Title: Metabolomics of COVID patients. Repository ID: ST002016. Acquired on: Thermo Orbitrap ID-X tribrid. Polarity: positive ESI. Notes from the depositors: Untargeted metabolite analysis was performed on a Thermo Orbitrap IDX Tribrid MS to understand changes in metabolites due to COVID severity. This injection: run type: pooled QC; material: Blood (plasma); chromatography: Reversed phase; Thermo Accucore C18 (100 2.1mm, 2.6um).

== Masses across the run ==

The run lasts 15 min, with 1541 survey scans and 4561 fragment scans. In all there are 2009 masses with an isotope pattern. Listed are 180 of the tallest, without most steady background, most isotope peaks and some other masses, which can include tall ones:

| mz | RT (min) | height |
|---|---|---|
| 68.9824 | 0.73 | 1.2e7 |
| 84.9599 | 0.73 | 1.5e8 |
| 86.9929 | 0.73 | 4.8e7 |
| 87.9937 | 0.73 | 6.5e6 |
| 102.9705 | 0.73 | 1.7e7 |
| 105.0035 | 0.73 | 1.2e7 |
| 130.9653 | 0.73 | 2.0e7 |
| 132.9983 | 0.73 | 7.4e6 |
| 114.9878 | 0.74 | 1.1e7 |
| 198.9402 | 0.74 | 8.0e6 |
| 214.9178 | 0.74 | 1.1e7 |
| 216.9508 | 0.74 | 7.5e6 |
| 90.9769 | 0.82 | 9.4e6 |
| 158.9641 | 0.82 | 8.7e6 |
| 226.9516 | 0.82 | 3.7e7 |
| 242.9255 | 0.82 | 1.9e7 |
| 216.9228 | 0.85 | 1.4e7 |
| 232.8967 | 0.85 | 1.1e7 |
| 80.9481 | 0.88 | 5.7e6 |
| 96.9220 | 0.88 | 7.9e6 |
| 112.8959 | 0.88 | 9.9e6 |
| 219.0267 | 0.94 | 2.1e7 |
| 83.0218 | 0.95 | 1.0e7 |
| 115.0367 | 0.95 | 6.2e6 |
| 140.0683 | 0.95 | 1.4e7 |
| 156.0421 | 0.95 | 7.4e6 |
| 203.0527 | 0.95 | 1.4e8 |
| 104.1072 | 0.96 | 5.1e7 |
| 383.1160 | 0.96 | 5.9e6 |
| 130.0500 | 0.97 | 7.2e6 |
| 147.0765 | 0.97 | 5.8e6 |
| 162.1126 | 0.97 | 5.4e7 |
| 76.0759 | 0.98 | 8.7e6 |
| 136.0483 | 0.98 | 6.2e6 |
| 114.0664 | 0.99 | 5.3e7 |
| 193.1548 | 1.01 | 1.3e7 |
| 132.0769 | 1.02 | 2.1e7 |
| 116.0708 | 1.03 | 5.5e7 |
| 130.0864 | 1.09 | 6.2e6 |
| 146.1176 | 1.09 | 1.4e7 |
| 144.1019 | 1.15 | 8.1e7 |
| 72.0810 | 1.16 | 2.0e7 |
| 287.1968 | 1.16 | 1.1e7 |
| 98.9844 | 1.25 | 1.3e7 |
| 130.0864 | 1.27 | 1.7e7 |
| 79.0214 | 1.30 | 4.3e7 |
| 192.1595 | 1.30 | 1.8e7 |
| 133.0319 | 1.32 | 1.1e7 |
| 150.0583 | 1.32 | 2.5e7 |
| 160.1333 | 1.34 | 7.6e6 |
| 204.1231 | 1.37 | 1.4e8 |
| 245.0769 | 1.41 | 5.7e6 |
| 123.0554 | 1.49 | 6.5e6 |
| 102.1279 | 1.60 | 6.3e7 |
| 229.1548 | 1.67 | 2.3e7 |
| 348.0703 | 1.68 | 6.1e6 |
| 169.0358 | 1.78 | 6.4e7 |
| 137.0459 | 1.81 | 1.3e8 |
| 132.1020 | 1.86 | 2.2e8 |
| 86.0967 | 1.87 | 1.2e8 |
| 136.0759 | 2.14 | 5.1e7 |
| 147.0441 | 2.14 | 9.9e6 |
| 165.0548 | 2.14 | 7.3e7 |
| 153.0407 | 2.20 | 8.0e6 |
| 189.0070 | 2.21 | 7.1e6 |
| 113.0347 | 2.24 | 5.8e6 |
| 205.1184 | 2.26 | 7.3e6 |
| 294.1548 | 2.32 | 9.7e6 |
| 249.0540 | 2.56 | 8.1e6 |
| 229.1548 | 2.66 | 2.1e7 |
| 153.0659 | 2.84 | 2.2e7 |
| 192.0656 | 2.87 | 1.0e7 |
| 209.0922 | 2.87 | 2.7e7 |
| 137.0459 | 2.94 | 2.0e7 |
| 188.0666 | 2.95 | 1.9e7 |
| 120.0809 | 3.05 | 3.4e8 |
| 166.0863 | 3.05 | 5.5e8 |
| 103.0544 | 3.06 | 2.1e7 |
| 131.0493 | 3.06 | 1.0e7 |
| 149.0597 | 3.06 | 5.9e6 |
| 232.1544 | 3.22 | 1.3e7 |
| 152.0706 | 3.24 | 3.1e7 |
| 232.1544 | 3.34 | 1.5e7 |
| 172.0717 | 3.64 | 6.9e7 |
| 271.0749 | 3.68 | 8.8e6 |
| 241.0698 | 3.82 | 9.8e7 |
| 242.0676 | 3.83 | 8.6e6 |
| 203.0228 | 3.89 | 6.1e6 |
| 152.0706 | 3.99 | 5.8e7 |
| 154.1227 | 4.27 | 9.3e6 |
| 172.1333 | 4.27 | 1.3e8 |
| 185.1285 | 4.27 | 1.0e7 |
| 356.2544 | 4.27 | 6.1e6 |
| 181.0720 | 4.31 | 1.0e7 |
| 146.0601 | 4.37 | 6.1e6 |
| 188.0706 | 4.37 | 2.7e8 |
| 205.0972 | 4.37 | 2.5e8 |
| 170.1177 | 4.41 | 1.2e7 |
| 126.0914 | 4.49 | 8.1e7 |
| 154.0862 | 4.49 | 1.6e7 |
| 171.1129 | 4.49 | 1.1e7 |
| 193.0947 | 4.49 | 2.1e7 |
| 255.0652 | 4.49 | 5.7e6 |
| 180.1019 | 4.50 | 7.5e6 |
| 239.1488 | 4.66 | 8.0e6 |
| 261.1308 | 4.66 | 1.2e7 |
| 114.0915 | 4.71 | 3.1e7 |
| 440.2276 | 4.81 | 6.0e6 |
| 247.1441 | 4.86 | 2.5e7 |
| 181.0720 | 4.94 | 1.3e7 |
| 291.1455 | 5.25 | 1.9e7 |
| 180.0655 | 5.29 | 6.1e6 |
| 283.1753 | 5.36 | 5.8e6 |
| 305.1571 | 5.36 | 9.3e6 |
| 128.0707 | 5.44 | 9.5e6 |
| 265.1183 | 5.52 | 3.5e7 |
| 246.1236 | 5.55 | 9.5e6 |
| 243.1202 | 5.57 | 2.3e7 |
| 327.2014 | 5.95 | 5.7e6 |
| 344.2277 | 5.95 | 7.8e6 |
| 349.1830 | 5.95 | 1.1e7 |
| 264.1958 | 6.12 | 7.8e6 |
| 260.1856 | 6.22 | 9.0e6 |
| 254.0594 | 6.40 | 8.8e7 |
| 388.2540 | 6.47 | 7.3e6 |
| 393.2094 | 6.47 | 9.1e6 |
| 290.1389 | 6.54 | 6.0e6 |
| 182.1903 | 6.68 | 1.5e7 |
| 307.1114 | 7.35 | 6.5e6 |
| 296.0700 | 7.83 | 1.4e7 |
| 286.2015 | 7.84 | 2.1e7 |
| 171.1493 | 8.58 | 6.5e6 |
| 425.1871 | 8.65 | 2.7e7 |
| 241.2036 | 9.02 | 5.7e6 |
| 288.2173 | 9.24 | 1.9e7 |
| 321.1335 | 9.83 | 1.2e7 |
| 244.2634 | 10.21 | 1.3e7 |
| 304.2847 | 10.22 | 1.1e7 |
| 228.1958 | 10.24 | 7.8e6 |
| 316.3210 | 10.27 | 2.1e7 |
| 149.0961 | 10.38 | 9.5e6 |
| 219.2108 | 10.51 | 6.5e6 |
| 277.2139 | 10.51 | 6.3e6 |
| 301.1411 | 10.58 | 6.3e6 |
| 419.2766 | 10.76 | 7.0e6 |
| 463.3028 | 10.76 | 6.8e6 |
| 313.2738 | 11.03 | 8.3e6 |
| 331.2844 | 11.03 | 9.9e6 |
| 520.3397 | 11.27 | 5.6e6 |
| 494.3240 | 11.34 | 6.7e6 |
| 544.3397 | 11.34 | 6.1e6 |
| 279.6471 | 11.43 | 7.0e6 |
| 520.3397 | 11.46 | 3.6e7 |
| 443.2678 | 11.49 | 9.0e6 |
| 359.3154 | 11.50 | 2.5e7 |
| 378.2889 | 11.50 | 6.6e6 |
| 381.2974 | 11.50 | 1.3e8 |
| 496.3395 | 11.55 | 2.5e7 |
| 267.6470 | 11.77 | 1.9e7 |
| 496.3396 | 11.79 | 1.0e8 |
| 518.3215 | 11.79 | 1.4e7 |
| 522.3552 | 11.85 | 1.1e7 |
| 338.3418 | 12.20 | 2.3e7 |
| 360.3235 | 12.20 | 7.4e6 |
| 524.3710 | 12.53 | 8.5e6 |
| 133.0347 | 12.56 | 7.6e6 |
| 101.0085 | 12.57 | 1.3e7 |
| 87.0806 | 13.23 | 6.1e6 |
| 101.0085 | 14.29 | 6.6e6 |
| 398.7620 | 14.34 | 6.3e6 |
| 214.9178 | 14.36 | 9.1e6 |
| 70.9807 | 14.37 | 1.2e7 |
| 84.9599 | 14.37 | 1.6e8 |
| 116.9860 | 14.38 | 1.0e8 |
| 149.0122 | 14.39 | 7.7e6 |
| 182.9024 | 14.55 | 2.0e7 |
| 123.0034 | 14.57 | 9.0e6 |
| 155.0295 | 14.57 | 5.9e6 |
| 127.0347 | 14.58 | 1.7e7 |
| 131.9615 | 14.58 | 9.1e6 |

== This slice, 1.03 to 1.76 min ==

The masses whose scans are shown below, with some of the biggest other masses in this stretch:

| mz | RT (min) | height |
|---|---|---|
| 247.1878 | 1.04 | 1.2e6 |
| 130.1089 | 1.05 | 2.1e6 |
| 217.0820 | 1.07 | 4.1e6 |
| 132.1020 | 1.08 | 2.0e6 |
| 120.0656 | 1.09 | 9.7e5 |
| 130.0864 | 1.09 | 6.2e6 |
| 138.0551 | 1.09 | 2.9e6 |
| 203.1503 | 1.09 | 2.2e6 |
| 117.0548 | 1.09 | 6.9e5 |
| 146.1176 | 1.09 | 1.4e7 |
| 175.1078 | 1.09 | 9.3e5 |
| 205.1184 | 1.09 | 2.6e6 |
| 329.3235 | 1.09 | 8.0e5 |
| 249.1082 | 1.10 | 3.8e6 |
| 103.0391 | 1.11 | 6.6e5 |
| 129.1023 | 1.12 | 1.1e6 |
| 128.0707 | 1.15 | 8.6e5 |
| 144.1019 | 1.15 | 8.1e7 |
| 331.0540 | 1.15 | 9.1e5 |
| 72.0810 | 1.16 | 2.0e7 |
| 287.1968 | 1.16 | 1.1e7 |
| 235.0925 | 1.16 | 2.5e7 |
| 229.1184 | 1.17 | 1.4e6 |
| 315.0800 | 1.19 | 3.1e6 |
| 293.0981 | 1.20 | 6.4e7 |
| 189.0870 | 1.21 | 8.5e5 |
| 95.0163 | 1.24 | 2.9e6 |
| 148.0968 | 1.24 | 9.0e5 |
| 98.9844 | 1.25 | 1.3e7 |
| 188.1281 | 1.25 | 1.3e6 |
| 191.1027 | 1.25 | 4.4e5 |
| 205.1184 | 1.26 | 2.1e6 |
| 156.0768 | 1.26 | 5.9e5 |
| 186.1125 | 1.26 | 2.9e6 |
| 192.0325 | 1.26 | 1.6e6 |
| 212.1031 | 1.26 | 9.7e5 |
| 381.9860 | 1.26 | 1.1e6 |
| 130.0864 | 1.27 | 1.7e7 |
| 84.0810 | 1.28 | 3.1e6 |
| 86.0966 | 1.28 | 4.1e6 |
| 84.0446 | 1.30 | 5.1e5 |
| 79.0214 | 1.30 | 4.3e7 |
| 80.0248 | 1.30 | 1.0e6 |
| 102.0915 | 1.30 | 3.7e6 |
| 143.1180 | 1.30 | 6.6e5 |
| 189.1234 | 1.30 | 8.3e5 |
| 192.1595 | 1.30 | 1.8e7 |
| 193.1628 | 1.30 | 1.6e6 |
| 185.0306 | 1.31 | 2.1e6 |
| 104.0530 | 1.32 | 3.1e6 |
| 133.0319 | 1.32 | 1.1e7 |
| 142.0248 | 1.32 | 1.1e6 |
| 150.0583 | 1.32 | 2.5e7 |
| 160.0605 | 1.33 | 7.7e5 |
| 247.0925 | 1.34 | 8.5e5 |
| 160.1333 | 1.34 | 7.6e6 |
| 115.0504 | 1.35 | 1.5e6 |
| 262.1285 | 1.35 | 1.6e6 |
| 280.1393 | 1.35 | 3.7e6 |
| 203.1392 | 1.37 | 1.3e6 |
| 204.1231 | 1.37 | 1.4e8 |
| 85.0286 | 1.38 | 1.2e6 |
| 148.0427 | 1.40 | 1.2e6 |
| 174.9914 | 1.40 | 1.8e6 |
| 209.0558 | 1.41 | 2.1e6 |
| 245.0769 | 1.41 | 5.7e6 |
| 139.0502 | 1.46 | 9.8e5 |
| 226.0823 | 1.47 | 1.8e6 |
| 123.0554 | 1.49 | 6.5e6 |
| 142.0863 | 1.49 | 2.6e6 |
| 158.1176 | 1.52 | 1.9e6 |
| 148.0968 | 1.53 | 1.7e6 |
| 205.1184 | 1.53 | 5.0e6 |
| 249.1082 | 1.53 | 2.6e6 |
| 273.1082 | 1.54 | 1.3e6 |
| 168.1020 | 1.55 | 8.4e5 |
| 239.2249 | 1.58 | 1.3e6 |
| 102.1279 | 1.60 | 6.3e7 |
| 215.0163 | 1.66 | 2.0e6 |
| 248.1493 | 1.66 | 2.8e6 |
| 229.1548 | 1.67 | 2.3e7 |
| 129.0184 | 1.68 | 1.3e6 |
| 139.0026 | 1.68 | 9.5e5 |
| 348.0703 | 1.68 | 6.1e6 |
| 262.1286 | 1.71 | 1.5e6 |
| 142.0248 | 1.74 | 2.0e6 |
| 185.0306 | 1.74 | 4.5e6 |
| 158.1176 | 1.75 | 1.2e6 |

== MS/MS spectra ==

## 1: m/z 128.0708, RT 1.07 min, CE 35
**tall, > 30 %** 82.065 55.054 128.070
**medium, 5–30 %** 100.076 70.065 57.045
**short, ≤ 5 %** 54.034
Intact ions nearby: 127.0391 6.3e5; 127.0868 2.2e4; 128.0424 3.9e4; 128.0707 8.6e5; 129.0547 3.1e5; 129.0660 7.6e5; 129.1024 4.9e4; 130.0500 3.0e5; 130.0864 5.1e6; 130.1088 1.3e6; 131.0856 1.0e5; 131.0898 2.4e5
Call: The ion is C6H10NO2+. Estimated probability 0.99.
Peak formulas, by exact mass:
- 55.054 C4H7+ (C2H3NO2 lost)
- 70.065 C4H8N+ (C2H2O2 lost)
- 82.065 C5H8N+ (CH2O2 lost)
- 100.076 C5H10NO+ (CO lost)
- 128.070 precursor

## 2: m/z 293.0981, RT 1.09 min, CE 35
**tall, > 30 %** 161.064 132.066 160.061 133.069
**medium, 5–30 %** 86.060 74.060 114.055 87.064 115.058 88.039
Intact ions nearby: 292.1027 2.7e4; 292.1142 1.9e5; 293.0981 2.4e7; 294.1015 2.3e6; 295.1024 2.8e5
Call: Likely EDTA, O=C(O)CN(CCN(CC(=O)O)CC(=O)O)CC(=O)O (C10H16N2O8, [M+H]+). Estimated probability 0.90. Likely class: Carboxylic acids and derivatives.
Possible structures for C10H16N2O8 [M+H]+ (probability):
- 0.90 EDTA, O=C(O)CN(CCN(CC(=O)O)CC(=O)O)CC(=O)O
- 0.10 none of these
Peak formulas, by exact mass:
- 74.060 C3H8NO+
- 86.060 C4H8NO+
- 88.039 C3H6NO2+
- 114.055 C5H8NO2+ (C5H9NO6 lost)
- 132.066 C5H10NO3+ (C5H7NO5 lost)
- 160.061 C6H10NO4+ (piece *CCN(CC(=O)O)CC(=O)O)

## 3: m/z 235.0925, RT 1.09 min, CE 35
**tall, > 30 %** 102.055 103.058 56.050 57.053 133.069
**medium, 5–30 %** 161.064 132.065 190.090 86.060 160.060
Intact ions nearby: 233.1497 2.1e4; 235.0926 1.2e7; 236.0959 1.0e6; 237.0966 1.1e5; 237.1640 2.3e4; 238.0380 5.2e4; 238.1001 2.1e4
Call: [M+H]+ of C8H14N2O6; best candidate, uncertain: Ethylenediaminetriacetic acid, O=C(O)CNCCN(CC(=O)O)CC(=O)O. Some main peaks are unassigned, so the spectrum may be mixed.

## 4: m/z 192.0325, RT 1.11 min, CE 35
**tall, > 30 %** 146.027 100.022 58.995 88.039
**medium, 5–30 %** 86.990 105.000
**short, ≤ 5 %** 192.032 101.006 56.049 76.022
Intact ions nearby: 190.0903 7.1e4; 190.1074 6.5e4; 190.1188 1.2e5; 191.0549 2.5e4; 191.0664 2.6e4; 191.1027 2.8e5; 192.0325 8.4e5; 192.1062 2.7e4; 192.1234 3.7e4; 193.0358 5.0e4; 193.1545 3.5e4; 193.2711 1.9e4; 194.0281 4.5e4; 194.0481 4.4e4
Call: [M+H]+ of C6H9NO4S; best candidate, uncertain: 2-methyl-1,3-thiazolidine-2,4-dicarboxylic acid, CC1(C(=O)O)NC(C(=O)O)CS1. Estimated probability 0.61. Likely class: Carboxylic acids and derivatives.
Possible structures for C6H9NO4S [M+H]+ (probability):
- 0.61 2-methyl-1,3-thiazolidine-2,4-dicarboxylic acid, CC1(C(=O)O)NC(C(=O)O)CS1
- 0.06 2-(carboxymethyl)-1,3-thiazolidine-4-carboxylic acid, O=C(O)CC1NC(C(=O)O)CS1
- 0.06 thiomorpholine-3,5-dicarboxylic acid, O=C(O)C1CSCC(C(=O)O)N1
- 0.05 thiomorpholine-2,5-dicarboxylic acid, O=C(O)C1CSC(C(=O)O)CN1
- 0.04 2-methyl-1,3-thiazolidine-2,5-dicarboxylic acid, CC1(C(=O)O)NCC(C(=O)O)S1
- 0.18 none of these
Peak formulas, by exact mass:
- 56.049 C3H6N+ (C3H4O4S lost)
- 58.995 C2H3S+ (C4H7NO4 lost)
- 76.022 C2H6NS+ (C4H4O4 lost)
- 86.990 C3H3OS+ (C3H7NO3 lost)
- 88.039 C3H6NO2+ (C3H4O2S lost)
- 100.022 C4H6NS+ (C2H4O4 lost)
- 101.006 C4H5OS+ (C2H5NO3 lost)
- 105.000 C3H5O2S+ (C3H5NO2 lost)
- 146.027 C5H8NO2S+ (CH2O2 lost)
- 192.032 precursor

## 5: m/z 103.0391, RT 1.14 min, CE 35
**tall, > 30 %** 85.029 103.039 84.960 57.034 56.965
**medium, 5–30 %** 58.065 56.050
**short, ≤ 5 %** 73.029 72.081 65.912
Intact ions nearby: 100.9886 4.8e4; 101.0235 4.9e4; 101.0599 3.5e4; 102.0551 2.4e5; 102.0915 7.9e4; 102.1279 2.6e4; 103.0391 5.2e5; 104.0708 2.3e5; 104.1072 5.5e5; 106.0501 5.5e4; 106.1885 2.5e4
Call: The ion is C4H7O3+. May be an in-source fragment. Estimated probability 1.00.
Peak formulas, by exact mass:
- 57.034 C3H5O+ (CH2O2 lost)
- 73.029 C3H5O2+ (CH2O lost)
- 85.029 C4H5O2+ (H2O lost)
- 103.039 precursor

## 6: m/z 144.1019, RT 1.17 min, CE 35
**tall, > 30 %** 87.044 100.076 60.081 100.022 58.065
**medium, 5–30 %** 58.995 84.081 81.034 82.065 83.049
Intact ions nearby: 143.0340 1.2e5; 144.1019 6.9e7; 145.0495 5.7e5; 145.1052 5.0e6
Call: Tentative composition C7H14NO2+. Estimated probability 0.75.
Peak formulas, by exact mass:
- 58.065 C3H8N+ (C4H6O2 lost)
- 60.081 C3H10N+ (C4H4O2 lost)
- 81.034 C5H5O+
- 82.065 C5H8N+ (C2H6O2 lost)
- 83.049 C5H7O+ (C2H7NO lost)
- 84.081 C5H10N+ (C2H4O2 lost)
- 87.044 C4H7O2+ (C3H7N lost)
- 100.076 C5H10NO+ (C2H4O lost)

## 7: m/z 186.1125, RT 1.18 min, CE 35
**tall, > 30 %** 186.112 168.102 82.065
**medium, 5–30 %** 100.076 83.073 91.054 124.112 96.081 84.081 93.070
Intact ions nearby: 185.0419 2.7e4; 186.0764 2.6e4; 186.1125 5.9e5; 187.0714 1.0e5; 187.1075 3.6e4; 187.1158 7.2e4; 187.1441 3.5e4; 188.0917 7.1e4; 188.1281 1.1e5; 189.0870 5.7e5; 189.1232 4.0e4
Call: [M+H]+ of C9H15NO3; probably Ecgonine, CN1C2CCC1C(C(=O)O)C(O)C2 or a near isomer. Estimated probability 0.70. Likely class: Tropane alkaloids.
Possible structures for C9H15NO3 [M+H]+ (probability):
- 0.20 Ecgonine, CN1C2CCC1C(C(=O)O)C(O)C2
- 0.03 C=CC(C(=O)O)C1C(O)CCN1C (in silico)
- 0.03 C=C(CC1CC(O)CN1C)C(=O)O (in silico)
- 0.74 none of these
Peak formulas, by exact mass:
- 82.065 C5H8N+ (C4H8O3 lost)
- 84.081 C5H10N+ (C4H6O3 lost)
- 91.054 C7H7+
- 93.070 C7H9+ (C2H7NO3 lost)
- 96.081 C6H10N+ (C3H6O3 lost)
- 100.076 C5H10NO+ (C4H6O2 lost)
- 124.112 C8H14N+ (CH2O3 lost)
- 168.102 C9H14NO2+ (H2O lost)
- 186.112 precursor

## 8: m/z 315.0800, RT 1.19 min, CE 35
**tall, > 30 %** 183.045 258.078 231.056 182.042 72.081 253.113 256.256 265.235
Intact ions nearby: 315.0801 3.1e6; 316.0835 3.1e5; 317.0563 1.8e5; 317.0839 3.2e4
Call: The ion is C10H16N2NaO8+. A better scan would help confirm this. Some main peaks are unassigned, so the spectrum may be mixed.

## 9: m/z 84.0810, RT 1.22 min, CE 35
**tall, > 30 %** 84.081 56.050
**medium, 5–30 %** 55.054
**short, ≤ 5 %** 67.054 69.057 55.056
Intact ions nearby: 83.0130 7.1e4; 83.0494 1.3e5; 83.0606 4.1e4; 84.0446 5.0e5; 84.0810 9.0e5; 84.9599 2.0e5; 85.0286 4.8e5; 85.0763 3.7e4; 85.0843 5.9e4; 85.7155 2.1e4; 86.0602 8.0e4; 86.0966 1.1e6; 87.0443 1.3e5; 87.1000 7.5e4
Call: The ion is C5H10N+. Estimated probability 1.00.
Possible structures (probability):
- 0.11 Prolinol, OCC1CCCN1 as [M+H-H2O]+
- 0.10 piperidin-3-ol, OC1CCCNC1 as [M+H-H2O]+
- 0.05 Tetrahydropyridine, C1=CNCCC1 as [M+H]+
- 0.74 none of these
Peak formulas, by exact mass:
- 55.054 C4H7+ (CH3N lost)
- 56.050 C3H6N+ (C2H4 lost)
- 67.054 C5H7+ (NH3 lost)
- 84.081 precursor

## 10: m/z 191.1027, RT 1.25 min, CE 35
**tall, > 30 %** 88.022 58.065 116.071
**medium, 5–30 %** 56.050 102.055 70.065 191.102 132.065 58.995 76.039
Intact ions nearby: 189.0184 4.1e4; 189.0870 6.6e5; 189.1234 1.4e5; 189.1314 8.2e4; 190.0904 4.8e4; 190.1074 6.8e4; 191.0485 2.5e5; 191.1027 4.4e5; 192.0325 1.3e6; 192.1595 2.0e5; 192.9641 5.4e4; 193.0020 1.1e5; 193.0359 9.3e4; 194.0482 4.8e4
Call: The ion is C7H15N2O4+. Estimated probability 0.97. Likely class: Carboxylic acids and derivatives.
Peak formulas, by exact mass:
- 56.050 C3H6N+ (C4H9NO4 lost)
- 58.065 C3H8N+ (C4H7NO4 lost)
- 70.065 C4H8N+ (C3H7NO4 lost)
- 76.039 C2H6NO2+ (C5H9NO2 lost)
- 102.055 C4H8NO2+ (C3H7NO2 lost)
- 116.071 C5H10NO2+ (C2H5NO2 lost)
- 132.065 C5H10NO3+ (C2H5NO lost)
- 191.102 precursor

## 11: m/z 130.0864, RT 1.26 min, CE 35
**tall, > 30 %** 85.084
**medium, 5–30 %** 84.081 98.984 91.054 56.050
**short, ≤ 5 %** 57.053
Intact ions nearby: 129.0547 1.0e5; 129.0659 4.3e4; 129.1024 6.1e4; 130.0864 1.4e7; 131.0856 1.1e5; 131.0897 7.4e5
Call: Ion C6H12NO2+, likely [M+H]+ of C6H11NO2; structure open. Some main peaks are unassigned, so the spectrum may be mixed.

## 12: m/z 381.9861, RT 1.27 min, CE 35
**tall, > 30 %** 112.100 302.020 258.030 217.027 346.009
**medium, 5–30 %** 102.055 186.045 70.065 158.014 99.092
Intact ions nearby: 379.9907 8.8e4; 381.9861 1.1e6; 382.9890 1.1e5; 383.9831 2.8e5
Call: Mass differences fit HCl to 346.009, HPO3 to 302.020. Low-mass fragments fit 102.055 C4H8NO2+, 99.092 C5H11N2+, 70.065 C4H8N+.

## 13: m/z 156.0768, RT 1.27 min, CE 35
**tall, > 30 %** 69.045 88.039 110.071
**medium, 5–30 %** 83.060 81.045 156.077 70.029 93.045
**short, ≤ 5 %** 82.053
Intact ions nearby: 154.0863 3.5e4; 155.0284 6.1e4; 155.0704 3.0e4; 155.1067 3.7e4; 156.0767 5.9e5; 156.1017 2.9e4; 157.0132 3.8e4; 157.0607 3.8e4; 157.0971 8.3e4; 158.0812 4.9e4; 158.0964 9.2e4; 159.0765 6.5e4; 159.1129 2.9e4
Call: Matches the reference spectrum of 3-(1-Pyrazolyl)-alanine. Formula C6H9N3O2, ion [M+H]+, structure NC(Cn1cccn1)C(=O)O.
Peak formulas, by exact mass:
- 69.045 C3H5N2+ (C3H5NO2 lost)
- 70.029 C3H4NO+ (C3H6N2O lost)
- 81.045 C4H5N2+ (piece *Cn1cccn1)
- 83.060 C4H7N2+ (piece *Cn1cccn1)
- 88.039 C3H6NO2+ (C3H4N2 lost)
- 110.071 C5H8N3+ (CH2O2 lost)
- 156.077 precursor

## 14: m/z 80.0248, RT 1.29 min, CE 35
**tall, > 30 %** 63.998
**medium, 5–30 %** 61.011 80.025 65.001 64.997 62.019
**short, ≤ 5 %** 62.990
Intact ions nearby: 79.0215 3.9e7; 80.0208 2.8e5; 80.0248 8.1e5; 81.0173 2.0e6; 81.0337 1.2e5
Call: Likely Dimethyl sulfoxide, C[S+](C)[O-] (C2H6OS, [M+H]+). The selected precursor is its M+1 isotope peak. Estimated probability 0.84.

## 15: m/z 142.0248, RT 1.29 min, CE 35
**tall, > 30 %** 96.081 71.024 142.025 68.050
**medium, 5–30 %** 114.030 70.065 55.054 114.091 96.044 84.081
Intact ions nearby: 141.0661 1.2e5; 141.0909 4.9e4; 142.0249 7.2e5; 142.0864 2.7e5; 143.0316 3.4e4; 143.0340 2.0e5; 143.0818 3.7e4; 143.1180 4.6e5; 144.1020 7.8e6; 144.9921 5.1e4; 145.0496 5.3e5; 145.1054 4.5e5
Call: Ion C4H4N3O3+, likely [M+H]+ of C4H3N3O3; structure open.

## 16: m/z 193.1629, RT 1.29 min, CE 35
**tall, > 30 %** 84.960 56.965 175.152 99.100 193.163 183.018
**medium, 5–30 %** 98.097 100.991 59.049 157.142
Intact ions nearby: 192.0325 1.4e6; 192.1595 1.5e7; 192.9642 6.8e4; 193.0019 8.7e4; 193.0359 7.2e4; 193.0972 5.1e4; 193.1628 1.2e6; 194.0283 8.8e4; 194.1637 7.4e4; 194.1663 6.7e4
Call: The ion is C9H22NO3+. The selected precursor is its M+1 isotope peak.

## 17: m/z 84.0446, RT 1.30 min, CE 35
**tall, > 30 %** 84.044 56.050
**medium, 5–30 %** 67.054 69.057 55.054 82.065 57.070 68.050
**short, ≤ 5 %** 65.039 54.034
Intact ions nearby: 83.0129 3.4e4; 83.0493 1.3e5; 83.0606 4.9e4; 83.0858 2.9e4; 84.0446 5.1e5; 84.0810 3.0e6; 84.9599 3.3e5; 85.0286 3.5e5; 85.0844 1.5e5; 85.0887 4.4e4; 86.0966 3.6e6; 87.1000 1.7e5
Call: The ion is C4H6NO+. May be an in-source fragment. The spectrum may be mixed.

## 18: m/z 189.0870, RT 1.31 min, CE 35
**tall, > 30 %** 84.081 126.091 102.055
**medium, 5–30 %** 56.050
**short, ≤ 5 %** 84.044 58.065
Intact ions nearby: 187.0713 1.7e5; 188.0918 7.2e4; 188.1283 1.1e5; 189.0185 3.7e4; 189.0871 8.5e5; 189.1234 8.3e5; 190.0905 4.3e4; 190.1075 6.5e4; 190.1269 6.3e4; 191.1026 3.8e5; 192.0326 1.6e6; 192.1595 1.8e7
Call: The ion is C7H13N2O4+. Estimated probability 0.99.
Peak formulas, by exact mass:
- 56.050 C3H6N+ (C4H7NO4 lost)
- 84.044 C4H6NO+ (C3H7NO3 lost)
- 84.081 C5H10N+ (C2H3NO4 lost)
- 102.055 C4H8NO2+ (C3H5NO2 lost)

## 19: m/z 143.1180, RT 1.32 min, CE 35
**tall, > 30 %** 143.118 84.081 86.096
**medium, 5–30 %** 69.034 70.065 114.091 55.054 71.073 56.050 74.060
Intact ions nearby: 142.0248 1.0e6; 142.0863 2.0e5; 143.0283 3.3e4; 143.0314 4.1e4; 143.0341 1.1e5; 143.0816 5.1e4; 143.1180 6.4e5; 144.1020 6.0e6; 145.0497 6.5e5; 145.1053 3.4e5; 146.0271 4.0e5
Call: The ion is C7H15N2O+. Estimated probability 0.99.
Peak formulas, by exact mass:
- 55.054 C4H7+ (C3H8N2O lost)
- 56.050 C3H6N+ (C4H9NO lost)
- 69.034 C4H5O+ (C3H10N2 lost)
- 70.065 C4H8N+ (C3H7NO lost)
- 74.060 C3H8NO+ (C4H7N lost)
- 84.081 C5H10N+ (C2H5NO lost)
- 86.096 C5H12N+ (C2H3NO lost)
- 114.091 C6H12NO+ (CH3N lost)
- 143.118 precursor

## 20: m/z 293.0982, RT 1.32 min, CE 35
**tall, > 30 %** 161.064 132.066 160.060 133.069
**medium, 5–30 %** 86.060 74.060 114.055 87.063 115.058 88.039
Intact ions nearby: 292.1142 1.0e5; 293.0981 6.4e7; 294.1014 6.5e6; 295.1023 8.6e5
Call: Likely EDTA, O=C(O)CN(CCN(CC(=O)O)CC(=O)O)CC(=O)O (C10H16N2O8, [M+H]+). Estimated probability 0.90. Likely class: Carboxylic acids and derivatives.
Possible structures for C10H16N2O8 [M+H]+ (probability):
- 0.90 EDTA, O=C(O)CN(CCN(CC(=O)O)CC(=O)O)CC(=O)O
- 0.10 none of these
Peak formulas, by exact mass:
- 74.060 C3H8NO+
- 86.060 C4H8NO+
- 88.039 C3H6NO2+
- 114.055 C5H8NO2+ (C5H9NO6 lost)
- 132.066 C5H10NO3+ (C5H7NO5 lost)
- 160.060 C6H10NO4+ (piece *CCN(CC(=O)O)CC(=O)O)

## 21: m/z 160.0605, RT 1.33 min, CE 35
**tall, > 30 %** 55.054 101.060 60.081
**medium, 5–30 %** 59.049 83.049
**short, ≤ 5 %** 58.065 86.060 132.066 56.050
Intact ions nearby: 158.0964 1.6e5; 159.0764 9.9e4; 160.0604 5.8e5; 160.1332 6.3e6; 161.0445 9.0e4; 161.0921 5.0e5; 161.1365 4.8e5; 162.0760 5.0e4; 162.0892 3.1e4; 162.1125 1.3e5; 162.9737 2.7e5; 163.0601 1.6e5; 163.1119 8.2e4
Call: Tentative composition C6H10NO4+. May be an in-source fragment. Estimated probability 0.85. The spectrum may be mixed.
Peak formulas, by exact mass:
- 55.054 C4H7+ (C2H3NO4 lost)
- 58.065 C3H8N+ (C3H2O4 lost)
- 59.049 C3H7O+ (C3H3NO3 lost)
- 60.081 C3H10N+ (C3O4 lost)
- 83.049 C5H7O+ (CH3NO3 lost)
- 86.060 C4H8NO+ (C2H2O3 lost)
- 101.060 C5H9O2+ (CHNO2 lost)
- 132.066 C5H10NO3+ (CO lost)

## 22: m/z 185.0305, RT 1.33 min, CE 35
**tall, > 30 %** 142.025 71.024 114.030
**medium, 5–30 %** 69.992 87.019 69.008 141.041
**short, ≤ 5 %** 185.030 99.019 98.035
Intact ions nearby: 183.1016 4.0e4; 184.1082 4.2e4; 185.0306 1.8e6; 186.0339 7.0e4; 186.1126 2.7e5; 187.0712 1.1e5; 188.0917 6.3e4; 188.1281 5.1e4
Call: Ion C5H5N4O4+, likely [M+H]+ of C5H4N4O4; structure open. Estimated probability 0.96.
Possible structures for C5H4N4O4 [M+H]+ (probability):
- 0.36 5-Hydroxyisourate, O=C1N=C(O)C2(O)NC(O)=NC2=N1
- 0.22 1,3,6,8-Tetraazaspiro[4.4]nonane-2,4,7,9-tetrone, O=C1NC(=O)C2(N1)NC(=O)NC2=O
- 0.10 4-hydroxy-3,9-dihydropurine-2,6,8-trione, O=C1N=C2C(=O)NC(=O)NC2(O)N1
- 0.07 O=C1NC(=O)C23NC(=O)NC2(N1)O3
- 0.07 8,8-dihydroxy-3H-purine-2,6-dione, O=c1[nH]c(=O)c2c([nH]1)=NC(O)(O)N=2
- 0.18 none of these
Peak formulas, by exact mass:
- 69.008 C2HN2O+ (C3H4N2O3 lost)
- 69.992 C2NO2+ (C3H5N3O2 lost)
- 71.024 C2H3N2O+ (C3H2N2O3 lost)
- 87.019 C2H3N2O2+ (C3H2N2O2 lost)
- 99.019 C3H3N2O2+ (C2H2N2O2 lost)
- 114.030 C3H4N3O2+ (C2HNO2 lost)
- 141.041 C4H5N4O2+ (CO2 lost)
- 142.025 C4H4N3O3+ (HNCO lost)
- 185.030 precursor

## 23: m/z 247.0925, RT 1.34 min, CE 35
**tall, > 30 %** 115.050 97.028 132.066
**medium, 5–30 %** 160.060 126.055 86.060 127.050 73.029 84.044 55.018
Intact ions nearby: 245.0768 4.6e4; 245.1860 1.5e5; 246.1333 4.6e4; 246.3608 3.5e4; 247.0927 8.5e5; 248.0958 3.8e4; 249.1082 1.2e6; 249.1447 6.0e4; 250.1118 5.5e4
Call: [M+H]+ of C9H14N2O6; best candidate, uncertain: 5,6-Dihydrouridine, O=C1CCN(C2OC(CO)C(O)C2O)C(=O)N1. Estimated probability 0.66.
Possible structures (probability):
- 0.66 5,6-Dihydrouridine, O=C1CCN(C2OC(CO)C(O)C2O)C(=O)N1 as [M+H]+
- 0.03 NC(=O)CC(NC1OC(CO)C(O)C1O)C(=O)O as [M+H-H2O]+
- 0.31 none of these
Peak formulas, by exact mass:
- 55.018 C3H3O+ (C6H12N2O5 lost)
- 73.029 C3H5O2+ (C6H10N2O4 lost)
- 84.044 C4H6NO+ (C5H9NO5 lost)
- 86.060 C4H8NO+ (C5H7NO5 lost)
- 97.028 C5H5O2+ (C4H10N2O4 lost)
- 115.050 C4H7N2O2+ (C5H8O4 lost)
- 126.055 C6H8NO2+ (C3H7NO4 lost)
- 127.050 C5H7N2O2+ (C4H8O4 lost)
- 132.066 C5H10NO3+ (C4H5NO3 lost)
- 160.060 C6H10NO4+ (C3H5NO2 lost)

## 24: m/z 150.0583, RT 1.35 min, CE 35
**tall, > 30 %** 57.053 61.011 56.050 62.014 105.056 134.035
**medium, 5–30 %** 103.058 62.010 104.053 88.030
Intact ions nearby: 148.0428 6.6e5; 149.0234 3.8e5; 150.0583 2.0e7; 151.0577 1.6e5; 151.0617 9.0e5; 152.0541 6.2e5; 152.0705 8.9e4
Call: The ion is C5H12NO2S+.

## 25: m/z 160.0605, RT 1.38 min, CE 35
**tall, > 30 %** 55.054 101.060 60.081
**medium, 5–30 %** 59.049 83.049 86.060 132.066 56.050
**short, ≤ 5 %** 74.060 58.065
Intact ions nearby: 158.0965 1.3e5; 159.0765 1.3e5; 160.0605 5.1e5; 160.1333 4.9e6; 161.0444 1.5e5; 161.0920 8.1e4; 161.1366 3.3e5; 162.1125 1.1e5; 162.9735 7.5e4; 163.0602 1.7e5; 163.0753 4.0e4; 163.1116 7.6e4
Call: Tentative composition C6H10NO4+. May be an in-source fragment. Estimated probability 0.85. The spectrum may be mixed.
Peak formulas, by exact mass:
- 55.054 C4H7+ (C2H3NO4 lost)
- 56.050 C3H6N+ (C3H4O4 lost)
- 59.049 C3H7O+ (C3H3NO3 lost)
- 60.081 C3H10N+ (C3O4 lost)
- 83.049 C5H7O+ (CH3NO3 lost)
- 86.060 C4H8NO+ (C2H2O3 lost)
- 101.060 C5H9O2+ (CHNO2 lost)
- 132.066 C5H10NO3+ (CO lost)

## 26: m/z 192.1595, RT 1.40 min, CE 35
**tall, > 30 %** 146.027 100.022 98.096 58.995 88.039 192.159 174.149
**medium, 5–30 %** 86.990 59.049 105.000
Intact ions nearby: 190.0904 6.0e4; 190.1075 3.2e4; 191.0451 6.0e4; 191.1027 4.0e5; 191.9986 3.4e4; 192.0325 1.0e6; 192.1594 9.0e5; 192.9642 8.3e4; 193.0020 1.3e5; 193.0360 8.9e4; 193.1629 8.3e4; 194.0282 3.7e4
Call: The ion is C9H22NO3+. Some main peaks are unassigned, so the spectrum may be mixed. The spectrum may be mixed.

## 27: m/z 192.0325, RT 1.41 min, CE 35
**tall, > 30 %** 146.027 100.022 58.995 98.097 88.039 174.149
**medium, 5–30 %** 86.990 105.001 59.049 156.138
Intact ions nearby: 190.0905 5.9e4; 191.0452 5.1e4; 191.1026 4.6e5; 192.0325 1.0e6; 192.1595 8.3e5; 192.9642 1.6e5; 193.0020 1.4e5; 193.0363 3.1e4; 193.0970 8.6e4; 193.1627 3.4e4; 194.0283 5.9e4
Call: [M+H]+ of C6H9NO4S; best candidate, uncertain: 2-methyl-1,3-thiazolidine-2,4-dicarboxylic acid, CC1(C(=O)O)NC(C(=O)O)CS1. Estimated probability 0.55. Likely class: Carboxylic acids and derivatives. A better scan would help confirm this.
Possible structures for C6H9NO4S [M+H]+ (probability):
- 0.55 2-methyl-1,3-thiazolidine-2,4-dicarboxylic acid, CC1(C(=O)O)NC(C(=O)O)CS1
- 0.06 2-(carboxymethyl)-1,3-thiazolidine-4-carboxylic acid, O=C(O)CC1NC(C(=O)O)CS1
- 0.05 thiomorpholine-3,5-dicarboxylic acid, O=C(O)C1CSCC(C(=O)O)N1
- 0.05 thiomorpholine-2,5-dicarboxylic acid, O=C(O)C1CSC(C(=O)O)CN1
- 0.03 2-methyl-1,3-thiazolidine-2,5-dicarboxylic acid, CC1(C(=O)O)NCC(C(=O)O)S1
- 0.26 none of these
Peak formulas, by exact mass:
- 58.995 C2H3S+ (C4H7NO4 lost)
- 59.049 C3H7O+ (C3H3NO3S lost)
- 86.990 C3H3OS+ (C3H7NO3 lost)
- 88.039 C3H6NO2+ (C3H4O2S lost)
- 100.022 C4H6NS+ (C2H4O4 lost)
- 105.001 C3H5O2S+ (C3H5NO2 lost)
- 146.027 C5H8NO2S+ (CH2O2 lost)

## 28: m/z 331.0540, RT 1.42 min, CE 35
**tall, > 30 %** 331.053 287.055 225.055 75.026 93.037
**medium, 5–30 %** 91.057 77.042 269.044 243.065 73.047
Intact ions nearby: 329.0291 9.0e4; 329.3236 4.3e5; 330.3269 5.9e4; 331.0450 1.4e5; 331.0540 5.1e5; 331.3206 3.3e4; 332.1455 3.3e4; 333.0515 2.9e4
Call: The ion is C10H16KN2O8+. Another ion of the same compound would help confirm this. Some main peaks are unassigned, so the spectrum may be mixed.

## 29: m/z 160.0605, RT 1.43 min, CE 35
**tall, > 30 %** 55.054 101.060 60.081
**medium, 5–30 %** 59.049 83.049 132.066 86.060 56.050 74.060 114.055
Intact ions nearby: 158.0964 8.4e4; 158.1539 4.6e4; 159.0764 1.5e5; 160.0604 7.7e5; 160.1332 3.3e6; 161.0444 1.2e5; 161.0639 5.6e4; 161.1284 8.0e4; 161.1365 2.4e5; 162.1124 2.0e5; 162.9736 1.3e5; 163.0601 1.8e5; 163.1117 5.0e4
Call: Tentative composition C6H10NO4+. May be an in-source fragment. Estimated probability 0.85. The spectrum may be mixed.
Peak formulas, by exact mass:
- 55.054 C4H7+ (C2H3NO4 lost)
- 56.050 C3H6N+ (C3H4O4 lost)
- 59.049 C3H7O+ (C3H3NO3 lost)
- 60.081 C3H10N+ (C3O4 lost)
- 74.060 C3H8NO+ (C3H2O3 lost)
- 83.049 C5H7O+ (CH3NO3 lost)
- 86.060 C4H8NO+ (C2H2O3 lost)
- 101.060 C5H9O2+ (CHNO2 lost)
- 114.055 C5H8NO2+ (CH2O2 lost)
- 132.066 C5H10NO3+ (CO lost)

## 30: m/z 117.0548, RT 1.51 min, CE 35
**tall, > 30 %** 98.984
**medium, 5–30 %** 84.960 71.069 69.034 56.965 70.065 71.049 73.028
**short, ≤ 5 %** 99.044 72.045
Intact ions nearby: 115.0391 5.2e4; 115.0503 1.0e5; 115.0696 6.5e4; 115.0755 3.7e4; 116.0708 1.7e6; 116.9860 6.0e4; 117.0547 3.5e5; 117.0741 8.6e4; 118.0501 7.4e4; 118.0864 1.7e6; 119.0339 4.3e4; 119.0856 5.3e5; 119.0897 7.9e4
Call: Ion C5H9O3+, likely [M+H]+ of C5H8O3; structure open. Some main peaks are unassigned, so the spectrum may be mixed.

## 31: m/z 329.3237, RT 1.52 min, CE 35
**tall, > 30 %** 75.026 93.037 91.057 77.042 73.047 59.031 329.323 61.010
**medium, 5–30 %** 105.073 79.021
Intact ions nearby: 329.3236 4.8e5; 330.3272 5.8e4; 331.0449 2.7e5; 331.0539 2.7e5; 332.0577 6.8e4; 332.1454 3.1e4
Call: Not annotated.

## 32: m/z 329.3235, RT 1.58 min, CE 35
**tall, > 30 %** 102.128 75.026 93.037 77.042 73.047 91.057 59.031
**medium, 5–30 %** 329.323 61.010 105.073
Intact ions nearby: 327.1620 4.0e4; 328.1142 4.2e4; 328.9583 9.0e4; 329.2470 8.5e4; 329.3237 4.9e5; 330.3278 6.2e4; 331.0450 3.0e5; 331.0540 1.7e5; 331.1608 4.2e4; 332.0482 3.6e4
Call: Low-mass fragments fit 102.128 C6H16N+.

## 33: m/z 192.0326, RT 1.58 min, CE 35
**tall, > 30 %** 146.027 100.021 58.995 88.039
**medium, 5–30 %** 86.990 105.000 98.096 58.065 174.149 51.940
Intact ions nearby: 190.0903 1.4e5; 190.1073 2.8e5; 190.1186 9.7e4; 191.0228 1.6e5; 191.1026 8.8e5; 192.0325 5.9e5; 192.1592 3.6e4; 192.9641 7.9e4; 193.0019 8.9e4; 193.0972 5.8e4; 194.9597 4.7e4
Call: [M+H]+ of C6H9NO4S; best candidate, uncertain: 2-methyl-1,3-thiazolidine-2,4-dicarboxylic acid, CC1(C(=O)O)NC(C(=O)O)CS1. Estimated probability 0.60. Likely class: Carboxylic acids and derivatives.
Possible structures for C6H9NO4S [M+H]+ (probability):
- 0.60 2-methyl-1,3-thiazolidine-2,4-dicarboxylic acid, CC1(C(=O)O)NC(C(=O)O)CS1
- 0.06 2-(carboxymethyl)-1,3-thiazolidine-4-carboxylic acid, O=C(O)CC1NC(C(=O)O)CS1
- 0.06 thiomorpholine-3,5-dicarboxylic acid, O=C(O)C1CSCC(C(=O)O)N1
- 0.05 thiomorpholine-2,5-dicarboxylic acid, O=C(O)C1CSC(C(=O)O)CN1
- 0.04 2-methyl-1,3-thiazolidine-2,5-dicarboxylic acid, CC1(C(=O)O)NCC(C(=O)O)S1
- 0.19 none of these
Peak formulas, by exact mass:
- 58.065 C3H8N+ (C3H2O4S lost)
- 58.995 C2H3S+ (C4H7NO4 lost)
- 86.990 C3H3OS+ (C3H7NO3 lost)
- 88.039 C3H6NO2+ (C3H4O2S lost)
- 100.021 C4H6NS+ (C2H4O4 lost)
- 105.000 C3H5O2S+ (C3H5NO2 lost)
- 146.027 C5H8NO2S+ (CH2O2 lost)

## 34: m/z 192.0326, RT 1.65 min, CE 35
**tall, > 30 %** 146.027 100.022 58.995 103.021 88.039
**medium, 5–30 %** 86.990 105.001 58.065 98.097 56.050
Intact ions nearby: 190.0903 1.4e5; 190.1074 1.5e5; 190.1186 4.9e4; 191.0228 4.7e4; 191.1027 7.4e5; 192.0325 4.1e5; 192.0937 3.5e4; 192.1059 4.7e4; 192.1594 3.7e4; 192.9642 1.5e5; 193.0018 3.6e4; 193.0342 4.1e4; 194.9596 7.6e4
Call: [M+H]+ of C6H9NO4S; best candidate, uncertain: 2-methyl-1,3-thiazolidine-2,4-dicarboxylic acid, CC1(C(=O)O)NC(C(=O)O)CS1. Estimated probability 0.58. Likely class: Carboxylic acids and derivatives.
Possible structures for C6H9NO4S [M+H]+ (probability):
- 0.58 2-methyl-1,3-thiazolidine-2,4-dicarboxylic acid, CC1(C(=O)O)NC(C(=O)O)CS1
- 0.06 2-(carboxymethyl)-1,3-thiazolidine-4-carboxylic acid, O=C(O)CC1NC(C(=O)O)CS1
- 0.06 thiomorpholine-3,5-dicarboxylic acid, O=C(O)C1CSCC(C(=O)O)N1
- 0.05 thiomorpholine-2,5-dicarboxylic acid, O=C(O)C1CSC(C(=O)O)CN1
- 0.04 2-methyl-1,3-thiazolidine-2,5-dicarboxylic acid, CC1(C(=O)O)NCC(C(=O)O)S1
- 0.21 none of these
Peak formulas, by exact mass:
- 56.050 C3H6N+ (C3H4O4S lost)
- 58.065 C3H8N+ (C3H2O4S lost)
- 58.995 C2H3S+ (C4H7NO4 lost)
- 86.990 C3H3OS+ (C3H7NO3 lost)
- 88.039 C3H6NO2+ (C3H4O2S lost)
- 100.022 C4H6NS+ (C2H4O4 lost)
- 103.021 C4H7OS+ (C2H3NO3 lost)
- 105.001 C3H5O2S+ (C3H5NO2 lost)
- 146.027 C5H8NO2S+ (CH2O2 lost)

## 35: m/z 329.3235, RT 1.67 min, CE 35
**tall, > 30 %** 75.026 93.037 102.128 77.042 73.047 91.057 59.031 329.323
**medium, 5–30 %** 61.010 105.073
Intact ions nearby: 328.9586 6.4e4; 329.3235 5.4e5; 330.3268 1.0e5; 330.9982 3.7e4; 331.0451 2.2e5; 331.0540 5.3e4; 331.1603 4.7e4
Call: Low-mass fragments fit 102.128 C6H16N+.

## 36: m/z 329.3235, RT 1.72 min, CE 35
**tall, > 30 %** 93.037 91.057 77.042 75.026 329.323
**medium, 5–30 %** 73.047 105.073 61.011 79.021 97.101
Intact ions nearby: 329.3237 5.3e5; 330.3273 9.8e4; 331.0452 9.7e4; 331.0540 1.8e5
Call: Low-mass fragments fit 97.101 C7H13+.

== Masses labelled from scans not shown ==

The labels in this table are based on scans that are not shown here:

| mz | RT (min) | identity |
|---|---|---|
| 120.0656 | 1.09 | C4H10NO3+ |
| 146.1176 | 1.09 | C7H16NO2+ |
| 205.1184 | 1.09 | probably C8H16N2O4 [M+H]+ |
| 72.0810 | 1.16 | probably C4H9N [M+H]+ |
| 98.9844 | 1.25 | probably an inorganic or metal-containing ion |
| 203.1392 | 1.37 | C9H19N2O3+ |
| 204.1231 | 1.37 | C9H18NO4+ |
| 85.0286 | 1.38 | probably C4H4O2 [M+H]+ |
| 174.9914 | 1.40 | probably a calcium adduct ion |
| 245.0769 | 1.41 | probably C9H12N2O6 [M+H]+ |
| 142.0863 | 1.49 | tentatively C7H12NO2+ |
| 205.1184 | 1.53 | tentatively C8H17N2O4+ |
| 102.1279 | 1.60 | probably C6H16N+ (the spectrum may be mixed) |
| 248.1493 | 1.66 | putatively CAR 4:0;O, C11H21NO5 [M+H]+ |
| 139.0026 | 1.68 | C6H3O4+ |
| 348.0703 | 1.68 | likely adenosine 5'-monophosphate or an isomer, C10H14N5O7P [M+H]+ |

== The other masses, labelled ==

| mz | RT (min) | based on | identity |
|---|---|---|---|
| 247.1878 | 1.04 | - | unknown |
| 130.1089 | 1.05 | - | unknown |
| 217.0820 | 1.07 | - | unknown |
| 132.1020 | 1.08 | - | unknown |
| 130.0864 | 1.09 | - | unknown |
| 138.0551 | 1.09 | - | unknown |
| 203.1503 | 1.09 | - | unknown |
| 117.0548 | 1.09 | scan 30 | probably C5H8O3 [M+H]+ (the spectrum may be mixed) |
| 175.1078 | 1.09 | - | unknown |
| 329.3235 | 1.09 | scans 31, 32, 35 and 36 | unknown |
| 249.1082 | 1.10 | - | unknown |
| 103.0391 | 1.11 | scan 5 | C4H7O3+ |
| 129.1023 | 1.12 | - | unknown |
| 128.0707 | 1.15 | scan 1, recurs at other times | C6H10NO2+ (perhaps background, or a peak's tail) |
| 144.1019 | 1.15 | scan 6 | tentatively C7H14NO2+ |
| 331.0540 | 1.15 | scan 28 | probably C10H16KN2O8+ (the spectrum may be mixed) |
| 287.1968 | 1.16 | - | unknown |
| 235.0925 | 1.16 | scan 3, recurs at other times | tentatively Ethylenediaminetriacetic acid, C8H14N2O6 [M+H]+ (the spectrum may be mixed) (perhaps background, or a peak's tail) |
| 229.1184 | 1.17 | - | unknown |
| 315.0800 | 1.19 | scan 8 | probably C10H16N2NaO8+ (the spectrum may be mixed) |
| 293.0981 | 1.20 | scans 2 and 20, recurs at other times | likely EDTA, C10H16N2O8 [M+H]+, usually a lab contaminant (perhaps background, or a peak's tail) |
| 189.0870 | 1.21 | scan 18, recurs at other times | C7H13N2O4+ (perhaps background, or a peak's tail) |
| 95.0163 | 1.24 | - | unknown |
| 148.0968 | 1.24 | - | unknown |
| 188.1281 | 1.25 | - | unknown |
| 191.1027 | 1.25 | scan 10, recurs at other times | C7H15N2O4+ (perhaps background, or a peak's tail) |
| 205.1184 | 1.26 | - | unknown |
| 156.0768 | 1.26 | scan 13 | putatively 3-(1-Pyrazolyl)-alanine, C6H9N3O2 [M+H]+ |
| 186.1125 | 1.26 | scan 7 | likely Ecgonine or an isomer, C9H15NO3 [M+H]+ |
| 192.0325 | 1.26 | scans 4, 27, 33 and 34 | tentatively 2-methyl-1,3-thiazolidine-2,4-dicarboxylic acid, C6H9NO4S [M+H]+ |
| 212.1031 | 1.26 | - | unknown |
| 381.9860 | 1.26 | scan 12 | unknown |
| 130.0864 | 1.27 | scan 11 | probably C6H11NO2 [M+H]+ (the spectrum may be mixed) |
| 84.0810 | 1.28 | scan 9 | C5H10N+ |
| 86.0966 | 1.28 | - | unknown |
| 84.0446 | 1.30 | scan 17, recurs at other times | probably C4H6NO+ (the spectrum may be mixed) (perhaps background, or a peak's tail) |
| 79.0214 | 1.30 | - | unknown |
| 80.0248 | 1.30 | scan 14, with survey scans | probably an isotope peak of 79.0214 |
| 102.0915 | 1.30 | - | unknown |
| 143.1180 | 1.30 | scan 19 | C7H15N2O+ |
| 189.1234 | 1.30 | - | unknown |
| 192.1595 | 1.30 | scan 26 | probably C9H22NO3+ (the spectrum may be mixed) |
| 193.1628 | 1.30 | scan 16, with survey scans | probably an isotope peak of 192.1595 |
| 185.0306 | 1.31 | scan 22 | probably C5H4N4O4 [M+H]+ |
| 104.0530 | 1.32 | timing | probably an in-source fragment of the molecule that gives 150.0583 (C5H12NO2S+) |
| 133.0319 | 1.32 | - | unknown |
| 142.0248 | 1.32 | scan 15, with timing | C4H4N3O3+, probably an in-source fragment of the molecule that gives 185.0306 (C5H4N4O4) |
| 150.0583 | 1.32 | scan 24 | probably C5H12NO2S+ |
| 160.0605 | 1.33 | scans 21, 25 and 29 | tentatively C6H10NO4+ (the spectrum may be mixed) |
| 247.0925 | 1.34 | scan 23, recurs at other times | tentatively 5,6-Dihydrouridine, C9H14N2O6 [M+H]+ (perhaps background, or a peak's tail) |
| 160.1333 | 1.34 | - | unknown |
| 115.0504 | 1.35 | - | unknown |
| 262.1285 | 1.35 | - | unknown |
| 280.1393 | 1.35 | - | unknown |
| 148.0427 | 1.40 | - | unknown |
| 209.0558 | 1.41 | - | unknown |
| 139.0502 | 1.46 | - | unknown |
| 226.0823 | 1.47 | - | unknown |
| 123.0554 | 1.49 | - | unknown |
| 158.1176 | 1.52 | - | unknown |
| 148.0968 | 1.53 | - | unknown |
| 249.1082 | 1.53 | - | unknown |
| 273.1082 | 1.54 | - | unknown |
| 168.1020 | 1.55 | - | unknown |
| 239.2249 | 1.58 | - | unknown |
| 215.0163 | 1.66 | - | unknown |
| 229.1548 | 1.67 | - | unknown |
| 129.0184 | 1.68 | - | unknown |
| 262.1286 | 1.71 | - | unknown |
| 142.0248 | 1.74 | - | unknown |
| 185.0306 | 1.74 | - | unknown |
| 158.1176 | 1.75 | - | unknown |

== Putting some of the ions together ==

- At 1.31 min, 2 masses probably come from one molecule, C5H4N4O4: 185.0306 [M+H]+ and 142.0248 fragment.